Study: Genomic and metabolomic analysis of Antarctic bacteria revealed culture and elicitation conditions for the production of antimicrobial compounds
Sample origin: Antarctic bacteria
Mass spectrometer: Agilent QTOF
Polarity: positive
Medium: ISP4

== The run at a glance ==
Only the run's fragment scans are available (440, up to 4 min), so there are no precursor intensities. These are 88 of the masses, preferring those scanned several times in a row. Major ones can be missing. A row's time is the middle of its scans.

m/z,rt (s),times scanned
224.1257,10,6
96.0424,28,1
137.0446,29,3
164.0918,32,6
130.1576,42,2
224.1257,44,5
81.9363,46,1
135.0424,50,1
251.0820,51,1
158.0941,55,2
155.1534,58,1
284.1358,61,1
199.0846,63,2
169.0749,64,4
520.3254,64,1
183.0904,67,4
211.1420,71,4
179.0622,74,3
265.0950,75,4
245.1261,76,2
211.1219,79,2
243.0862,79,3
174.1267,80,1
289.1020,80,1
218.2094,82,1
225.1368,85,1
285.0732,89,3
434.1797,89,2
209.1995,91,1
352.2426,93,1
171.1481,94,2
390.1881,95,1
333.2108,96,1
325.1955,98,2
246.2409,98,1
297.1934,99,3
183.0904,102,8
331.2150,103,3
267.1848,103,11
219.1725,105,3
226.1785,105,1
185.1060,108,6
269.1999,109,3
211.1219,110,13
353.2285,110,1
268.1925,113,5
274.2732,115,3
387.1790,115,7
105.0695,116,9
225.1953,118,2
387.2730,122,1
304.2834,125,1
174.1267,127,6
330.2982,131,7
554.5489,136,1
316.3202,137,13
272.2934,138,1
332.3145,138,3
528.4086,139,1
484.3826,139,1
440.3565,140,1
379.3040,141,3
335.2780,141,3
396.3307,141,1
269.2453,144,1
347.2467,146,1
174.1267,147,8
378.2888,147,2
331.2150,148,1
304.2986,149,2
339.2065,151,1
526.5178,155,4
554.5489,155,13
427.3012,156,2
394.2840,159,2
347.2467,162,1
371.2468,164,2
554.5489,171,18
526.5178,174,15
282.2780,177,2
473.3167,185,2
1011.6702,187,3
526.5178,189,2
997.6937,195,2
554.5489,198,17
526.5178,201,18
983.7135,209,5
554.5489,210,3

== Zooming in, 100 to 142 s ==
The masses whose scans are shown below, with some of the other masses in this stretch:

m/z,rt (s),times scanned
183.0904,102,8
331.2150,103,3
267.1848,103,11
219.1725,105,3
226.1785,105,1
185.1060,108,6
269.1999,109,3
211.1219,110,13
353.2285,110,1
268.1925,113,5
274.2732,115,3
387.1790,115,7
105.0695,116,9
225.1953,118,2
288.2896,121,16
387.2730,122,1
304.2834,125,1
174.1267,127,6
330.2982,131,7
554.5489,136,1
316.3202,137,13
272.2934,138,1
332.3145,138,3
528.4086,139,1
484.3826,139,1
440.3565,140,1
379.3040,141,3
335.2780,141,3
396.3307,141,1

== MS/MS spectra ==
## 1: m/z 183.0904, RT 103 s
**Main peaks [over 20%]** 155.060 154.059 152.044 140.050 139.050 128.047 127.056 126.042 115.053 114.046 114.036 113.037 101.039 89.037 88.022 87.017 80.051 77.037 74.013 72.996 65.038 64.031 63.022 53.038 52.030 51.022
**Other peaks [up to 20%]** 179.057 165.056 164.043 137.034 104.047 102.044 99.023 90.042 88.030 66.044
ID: C12H11N2+; most likely C12H10N2 as [M+H]+. No structure assigned. (p = 0.94).
Peak formulas, by exact mass: 155.060 C10H7N2+ (loss of C2H4); 140.050 C10H6N+ (loss of C2H5N); 115.053 C9H7+ (loss of C3H4N2); 113.037 C9H5+ (loss of C3H6N2); 101.039 C8H5+ (loss of C4H6N2); 89.037 C7H5+ (loss of C5H6N2); 80.051 C5H6N+; 65.038 C5H5+; 63.022 C5H3+; 53.038 C4H5+; 51.022 C4H3+
Candidates for C12H10N2 [M+H]+, with the chance of each: 5,10-dihydrophenazine, c1ccc2c(c1)Nc1ccccc1N2: 21%; 9H-carbazol-3-amine, Nc1ccc2[nH]c3ccccc3c2c1: 7%; not listed: 72%

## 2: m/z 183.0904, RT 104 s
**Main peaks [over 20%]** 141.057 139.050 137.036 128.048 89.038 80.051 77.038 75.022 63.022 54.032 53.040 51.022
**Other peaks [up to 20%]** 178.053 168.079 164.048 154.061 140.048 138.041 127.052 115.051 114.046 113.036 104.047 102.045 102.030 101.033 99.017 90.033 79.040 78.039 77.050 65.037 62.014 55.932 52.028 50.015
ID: C12H11N2+; most likely C12H10N2 as [M+H]+. No structure assigned. (p = 0.94).
Peak formulas, by exact mass: 140.048 C10H6N+ (loss of C2H5N); 128.048 C9H6N+ (loss of C3H5N); 90.033 C6H4N+ (loss of C6H7N); 89.038 C7H5+ (loss of C5H6N2); 77.038 C6H5+; 63.022 C5H3+; 54.032 C3H4N+; 53.040 C4H5+; 51.022 C4H3+
Candidates for C12H10N2 [M+H]+, with the chance of each: 5,10-dihydrophenazine, c1ccc2c(c1)Nc1ccccc1N2: 25%; 4-N-phenylcyclohexa-2,5-diene-1,4-diimine, N=C1C=CC(=Nc2ccccc2)C=C1: 4%; 9H-carbazol-3-amine, Nc1ccc2[nH]c3ccccc3c2c1: 4%; not listed: 67%

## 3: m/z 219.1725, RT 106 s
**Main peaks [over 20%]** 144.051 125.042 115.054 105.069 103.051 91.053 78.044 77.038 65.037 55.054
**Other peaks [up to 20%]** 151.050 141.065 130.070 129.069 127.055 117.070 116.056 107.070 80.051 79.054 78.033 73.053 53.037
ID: Ion formula C15H23O+; adduct and structure open. (p = 0.99).
Peak formulas, by exact mass: 117.070 C9H9+; 115.054 C9H7+; 105.069 C8H9+; 91.053 C7H7+; 79.054 C6H7+; 77.038 C6H5+; 65.037 C5H5+; 55.054 C4H7+; 53.037 C4H5+

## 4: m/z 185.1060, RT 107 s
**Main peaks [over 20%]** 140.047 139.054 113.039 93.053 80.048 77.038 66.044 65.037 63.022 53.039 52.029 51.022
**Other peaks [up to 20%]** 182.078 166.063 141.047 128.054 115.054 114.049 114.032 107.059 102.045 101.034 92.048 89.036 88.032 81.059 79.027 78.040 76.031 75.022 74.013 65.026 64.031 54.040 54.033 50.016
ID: C12H13N2+; most likely C12H12N2 as [M+H]+. No structure assigned. (p = 0.97).
Peak formulas, by exact mass: 139.054 C11H7+ (loss of CH6N2); 115.054 C9H7+ (loss of C3H6N2); 113.039 C9H5+ (loss of C3H8N2); 107.059 C6H7N2+ (loss of C6H6); 92.048 C6H6N+ (loss of C6H7N); 80.048 C5H6N+; 79.027 C4H3N2+; 77.038 C6H5+; 65.037 C5H5+; 63.022 C5H3+; 54.033 C3H4N+; 53.039 C4H5+; 51.022 C4H3+

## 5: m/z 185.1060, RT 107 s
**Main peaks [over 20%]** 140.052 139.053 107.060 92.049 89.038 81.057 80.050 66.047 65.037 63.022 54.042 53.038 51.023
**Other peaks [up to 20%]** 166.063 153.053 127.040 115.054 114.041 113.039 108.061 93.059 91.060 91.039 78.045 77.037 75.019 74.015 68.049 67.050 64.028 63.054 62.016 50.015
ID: C12H13N2+; most likely C12H12N2 as [M+H]+. No structure assigned. (p = 0.98).
Peak formulas, by exact mass: 139.053 C11H7+ (loss of CH6N2); 115.054 C9H7+ (loss of C3H6N2); 113.039 C9H5+ (loss of C3H8N2); 107.060 C6H7N2+ (loss of C6H6); 92.049 C6H6N+ (loss of C6H7N); 89.038 C7H5+ (loss of C5H8N2); 80.050 C5H6N+; 77.037 C6H5+; 65.037 C5H5+; 63.022 C5H3+; 53.038 C4H5+; 51.023 C4H3+

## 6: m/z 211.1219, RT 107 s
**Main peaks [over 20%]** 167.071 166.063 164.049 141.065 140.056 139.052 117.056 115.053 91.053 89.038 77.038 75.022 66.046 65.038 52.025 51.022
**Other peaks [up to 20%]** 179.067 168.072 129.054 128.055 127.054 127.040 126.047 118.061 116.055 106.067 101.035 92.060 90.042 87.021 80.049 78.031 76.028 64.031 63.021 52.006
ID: C14H15N2+; most likely C14H14N2 as [M+H]+. No structure assigned. (p = 0.86).
Peak formulas, by exact mass: 166.063 C12H8N+ (loss of C2H7N); 127.054 C10H7+ (loss of C4H8N2); 115.053 C9H7+ (loss of C5H8N2); 91.053 C7H7+; 89.038 C7H5+; 80.049 C5H6N+; 77.038 C6H5+; 65.038 C5H5+; 63.021 C5H3+; 51.022 C4H3+
Candidates for C14H14N2 [M+H]+, with the chance of each: N,N-diphenylaziridin-1-amine, c1ccc(N(c2ccccc2)N2CC2)cc1: 7%; 2-ethenyl-1,1-diphenylhydrazine, C=CNN(c1ccccc1)c1ccccc1: 5%; not listed: 88%

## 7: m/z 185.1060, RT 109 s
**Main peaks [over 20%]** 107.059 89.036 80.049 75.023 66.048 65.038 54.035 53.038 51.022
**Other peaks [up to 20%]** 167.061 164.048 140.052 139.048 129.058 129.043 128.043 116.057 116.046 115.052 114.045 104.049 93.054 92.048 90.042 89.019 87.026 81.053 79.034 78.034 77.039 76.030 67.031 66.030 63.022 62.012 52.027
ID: C12H13N2+; most likely C12H12N2 as [M+H]+. No structure assigned. (p = 0.97).
Peak formulas, by exact mass: 129.043 C8H5N2+ (loss of C4H8); 107.059 C6H7N2+ (loss of C6H6); 104.049 C7H6N+ (loss of C5H7N); 92.048 C6H6N+ (loss of C6H7N); 80.049 C5H6N+; 78.034 C5H4N+; 77.039 C6H5+; 65.038 C5H5+; 63.022 C5H3+; 54.035 C3H4N+; 53.038 C4H5+; 51.022 C4H3+
Candidates for C12H12N2 [M+H]+, with the chance of each: N-Phenyl-1,4-benzenediamine, Nc1ccc(Nc2ccccc2)cc1: 20%; 2-N-phenylbenzene-1,2-diamine, Nc1ccccc1Nc1ccccc1: 4%; not listed: 76%

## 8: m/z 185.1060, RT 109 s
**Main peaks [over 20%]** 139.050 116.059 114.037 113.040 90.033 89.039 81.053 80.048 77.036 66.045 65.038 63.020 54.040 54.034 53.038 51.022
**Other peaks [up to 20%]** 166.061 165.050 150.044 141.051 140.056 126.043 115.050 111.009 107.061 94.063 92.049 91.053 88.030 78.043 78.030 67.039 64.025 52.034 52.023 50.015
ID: C12H13N2+; most likely C12H12N2 as [M+H]+. No structure assigned. (p = 0.96).
Peak formulas, by exact mass: 107.061 C6H7N2+ (loss of C6H6); 94.063 C6H8N+ (loss of C6H5N); 92.049 C6H6N+ (loss of C6H7N); 91.053 C7H7+ (loss of C5H6N2); 90.033 C6H4N+ (loss of C6H9N); 89.039 C7H5+ (loss of C5H8N2); 80.048 C5H6N+; 65.038 C5H5+; 54.034 C3H4N+; 53.038 C4H5+; 51.022 C4H3+

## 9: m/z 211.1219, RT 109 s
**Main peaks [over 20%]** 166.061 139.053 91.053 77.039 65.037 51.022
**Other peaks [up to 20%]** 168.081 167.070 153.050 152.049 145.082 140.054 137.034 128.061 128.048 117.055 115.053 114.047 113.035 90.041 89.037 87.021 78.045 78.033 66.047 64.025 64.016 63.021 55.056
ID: C14H15N2+; most likely C14H14N2 as [M+H]+. No structure assigned. (p = 0.88).
Peak formulas, by exact mass: 168.081 C12H10N+ (loss of C2H5N); 152.049 C11H6N+ (loss of C3H9N); 139.053 C11H7+ (loss of C3H8N2); 128.048 C9H6N+ (loss of C5H9N); 115.053 C9H7+ (loss of C5H8N2); 91.053 C7H7+; 89.037 C7H5+; 78.033 C5H4N+; 77.039 C6H5+; 65.037 C5H5+; 51.022 C4H3+
Candidates for C14H14N2 [M+H]+, with the chance of each: N,N-diphenylaziridin-1-amine, c1ccc(N(c2ccccc2)N2CC2)cc1: 7%; 2-ethenyl-1,1-diphenylhydrazine, C=CNN(c1ccccc1)c1ccccc1: 5%; not listed: 88%

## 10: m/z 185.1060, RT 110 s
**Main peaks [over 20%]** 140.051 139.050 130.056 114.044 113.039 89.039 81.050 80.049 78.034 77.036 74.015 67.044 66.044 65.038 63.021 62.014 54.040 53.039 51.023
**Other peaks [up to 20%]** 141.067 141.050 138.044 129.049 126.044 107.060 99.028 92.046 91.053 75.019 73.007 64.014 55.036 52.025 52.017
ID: C12H13N2+; most likely C12H12N2 as [M+H]+. No structure assigned. (p = 0.97).
Peak formulas, by exact mass: 113.039 C9H5+ (loss of C3H8N2); 107.060 C6H7N2+ (loss of C6H6); 91.053 C7H7+ (loss of C5H6N2); 89.039 C7H5+ (loss of C5H8N2); 80.049 C5H6N+; 78.034 C5H4N+; 65.038 C5H5+; 63.021 C5H3+; 53.039 C4H5+; 52.017 C3H2N+; 51.023 C4H3+

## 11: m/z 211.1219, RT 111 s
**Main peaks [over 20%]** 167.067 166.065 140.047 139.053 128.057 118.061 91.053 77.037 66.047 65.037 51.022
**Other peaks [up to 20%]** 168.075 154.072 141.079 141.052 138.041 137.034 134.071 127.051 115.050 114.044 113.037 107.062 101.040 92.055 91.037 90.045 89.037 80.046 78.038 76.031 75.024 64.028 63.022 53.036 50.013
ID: C14H15N2+; most likely C14H14N2 as [M+H]+. No structure assigned. (p = 0.88).
Peak formulas, by exact mass: 166.065 C12H8N+ (loss of C2H7N); 140.047 C10H6N+ (loss of C4H9N); 139.053 C11H7+ (loss of C3H8N2); 113.037 C9H5+ (loss of C5H10N2); 101.040 C8H5+; 91.053 C7H7+; 89.037 C7H5+; 77.037 C6H5+; 65.037 C5H5+; 63.022 C5H3+; 51.022 C4H3+
Candidates for C14H14N2 [M+H]+, with the chance of each: N,N-diphenylaziridin-1-amine, c1ccc(N(c2ccccc2)N2CC2)cc1: 7%; 2-ethenyl-1,1-diphenylhydrazine, C=CNN(c1ccccc1)c1ccccc1: 5%; not listed: 88%

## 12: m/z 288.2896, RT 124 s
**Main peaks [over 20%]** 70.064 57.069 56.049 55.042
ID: Ion formula C17H38NO2+; adduct and structure open. (p = 0.99).
Peak formulas, by exact mass: 70.064 C4H8N+; 57.069 C4H9+; 56.049 C3H6N+

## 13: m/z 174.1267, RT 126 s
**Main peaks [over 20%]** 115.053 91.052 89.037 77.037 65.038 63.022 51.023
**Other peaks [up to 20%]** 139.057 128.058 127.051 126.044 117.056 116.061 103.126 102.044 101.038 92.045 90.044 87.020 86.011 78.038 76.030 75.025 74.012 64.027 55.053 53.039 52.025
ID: Ion formula C12H16N+; adduct and structure open. (p = 1.00).
Peak formulas, by exact mass: 115.053 C9H7+ (loss of C3H9N); 101.038 C8H5+ (loss of C4H11N); 91.052 C7H7+ (loss of C5H9N); 89.037 C7H5+ (loss of C5H11N); 77.037 C6H5+ (loss of C6H11N); 65.038 C5H5+; 63.022 C5H3+; 55.053 C4H7+; 53.039 C4H5+; 51.023 C4H3+

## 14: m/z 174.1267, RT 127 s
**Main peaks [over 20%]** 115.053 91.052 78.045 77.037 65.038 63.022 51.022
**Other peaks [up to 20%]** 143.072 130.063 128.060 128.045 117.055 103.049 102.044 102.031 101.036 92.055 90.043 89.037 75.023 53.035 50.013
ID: Ion formula C12H16N+; adduct and structure open. (p = 1.00).
Peak formulas, by exact mass: 115.053 C9H7+ (loss of C3H9N); 89.037 C7H5+ (loss of C5H11N); 77.037 C6H5+ (loss of C6H11N); 65.038 C5H5+; 63.022 C5H3+; 51.022 C4H3+

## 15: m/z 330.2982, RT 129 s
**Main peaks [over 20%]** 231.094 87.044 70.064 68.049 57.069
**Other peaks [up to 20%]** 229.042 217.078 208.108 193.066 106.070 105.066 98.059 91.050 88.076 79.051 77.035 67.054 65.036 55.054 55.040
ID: Ion formula C19H40NO3+; adduct and structure open. (p = 1.00).
Peak formulas, by exact mass: 98.059 C5H8NO+; 88.076 C4H10NO+; 87.044 C4H7O2+; 70.064 C4H8N+; 68.049 C4H6N+; 67.054 C5H7+; 57.069 C4H9+; 55.054 C4H7+

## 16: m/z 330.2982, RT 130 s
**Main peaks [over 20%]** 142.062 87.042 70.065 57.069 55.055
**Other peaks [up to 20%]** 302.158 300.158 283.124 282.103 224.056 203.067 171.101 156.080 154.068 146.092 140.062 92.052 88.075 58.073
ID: Ion formula C19H40NO3+; adduct and structure open. (p = 1.00).
Peak formulas, by exact mass: 171.101 C9H15O3+; 88.075 C4H10NO+; 87.042 C4H7O2+; 70.065 C4H8N+; 57.069 C4H9+; 55.055 C4H7+

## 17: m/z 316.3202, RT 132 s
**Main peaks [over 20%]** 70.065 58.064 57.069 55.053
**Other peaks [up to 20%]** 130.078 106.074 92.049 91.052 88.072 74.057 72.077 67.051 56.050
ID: Ion formula C19H42NO2+; adduct and structure open. (p = 0.96).
Peak formulas, by exact mass: 70.065 C4H8N+; 58.064 C3H8N+; 57.069 C4H9+; 56.050 C3H6N+; 55.053 C4H7+
Candidates for C19H41NO2 [M+H]+, with the chance of each: 2-[2-hydroxyethyl(pentadecyl)amino]ethanol, CCCCCCCCCCCCCCCN(CCO)CCO: 26%; not listed: 74%

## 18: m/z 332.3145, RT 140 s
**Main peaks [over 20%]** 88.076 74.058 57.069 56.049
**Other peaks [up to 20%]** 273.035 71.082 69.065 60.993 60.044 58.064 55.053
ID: Ion formula C19H42NO3+; adduct and structure open. (p = 0.96).
Peak formulas, by exact mass: 88.076 C4H10NO+; 60.993 CHO3+; 60.044 C2H6NO+; 58.064 C3H8N+; 57.069 C4H9+; 56.049 C3H6N+; 55.053 C4H7+
Candidates for C19H41NO3 [M+H]+, with the chance of each: CCCCCCCCCCCCCCC[N+]([O-])(CCO)CCO (in silico): 13%; 2-[3-dodecoxypropyl(2-hydroxyethyl)amino]ethanol, CCCCCCCCCCCCOCCCN(CCO)CCO: 4%; CCCCCCCCCCCCCCOCN(CCO)CCO (in silico): 3%; not listed: 80%

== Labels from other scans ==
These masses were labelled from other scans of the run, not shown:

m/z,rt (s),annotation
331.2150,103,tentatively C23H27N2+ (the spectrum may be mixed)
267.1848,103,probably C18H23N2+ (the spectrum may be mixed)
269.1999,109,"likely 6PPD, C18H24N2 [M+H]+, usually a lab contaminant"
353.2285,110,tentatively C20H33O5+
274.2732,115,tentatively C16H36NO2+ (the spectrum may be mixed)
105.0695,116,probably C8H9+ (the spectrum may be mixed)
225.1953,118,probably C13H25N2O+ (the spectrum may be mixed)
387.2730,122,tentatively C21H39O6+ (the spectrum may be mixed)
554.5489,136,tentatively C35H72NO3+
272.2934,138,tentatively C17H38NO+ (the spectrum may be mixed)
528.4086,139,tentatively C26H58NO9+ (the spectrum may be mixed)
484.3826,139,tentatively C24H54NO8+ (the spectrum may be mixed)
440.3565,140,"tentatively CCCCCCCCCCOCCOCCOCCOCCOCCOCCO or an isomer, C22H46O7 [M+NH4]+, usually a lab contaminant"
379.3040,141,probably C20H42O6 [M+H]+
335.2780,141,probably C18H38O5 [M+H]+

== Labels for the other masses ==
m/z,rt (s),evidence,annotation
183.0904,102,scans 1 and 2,probably C12H10N2 [M+H]+
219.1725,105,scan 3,C15H23O+
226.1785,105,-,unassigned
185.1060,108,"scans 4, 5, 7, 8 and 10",probably C12H12N2 [M+H]+
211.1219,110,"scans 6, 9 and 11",probably C14H14N2 [M+H]+
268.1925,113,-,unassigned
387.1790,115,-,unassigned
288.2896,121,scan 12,C17H38NO2+
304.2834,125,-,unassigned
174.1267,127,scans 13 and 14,C12H16N+
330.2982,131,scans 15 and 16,C19H40NO3+
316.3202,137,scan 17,C19H42NO2+
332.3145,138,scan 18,C19H42NO3+
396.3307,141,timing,probably [M+NH4]+ of the molecule that gives 379.3040 (C20H42O6)

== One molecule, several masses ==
- At 141 s, 2 masses probably come from one molecule, C20H42O6: 379.3040 [M+H]+ and 396.3307 [M+NH4]+.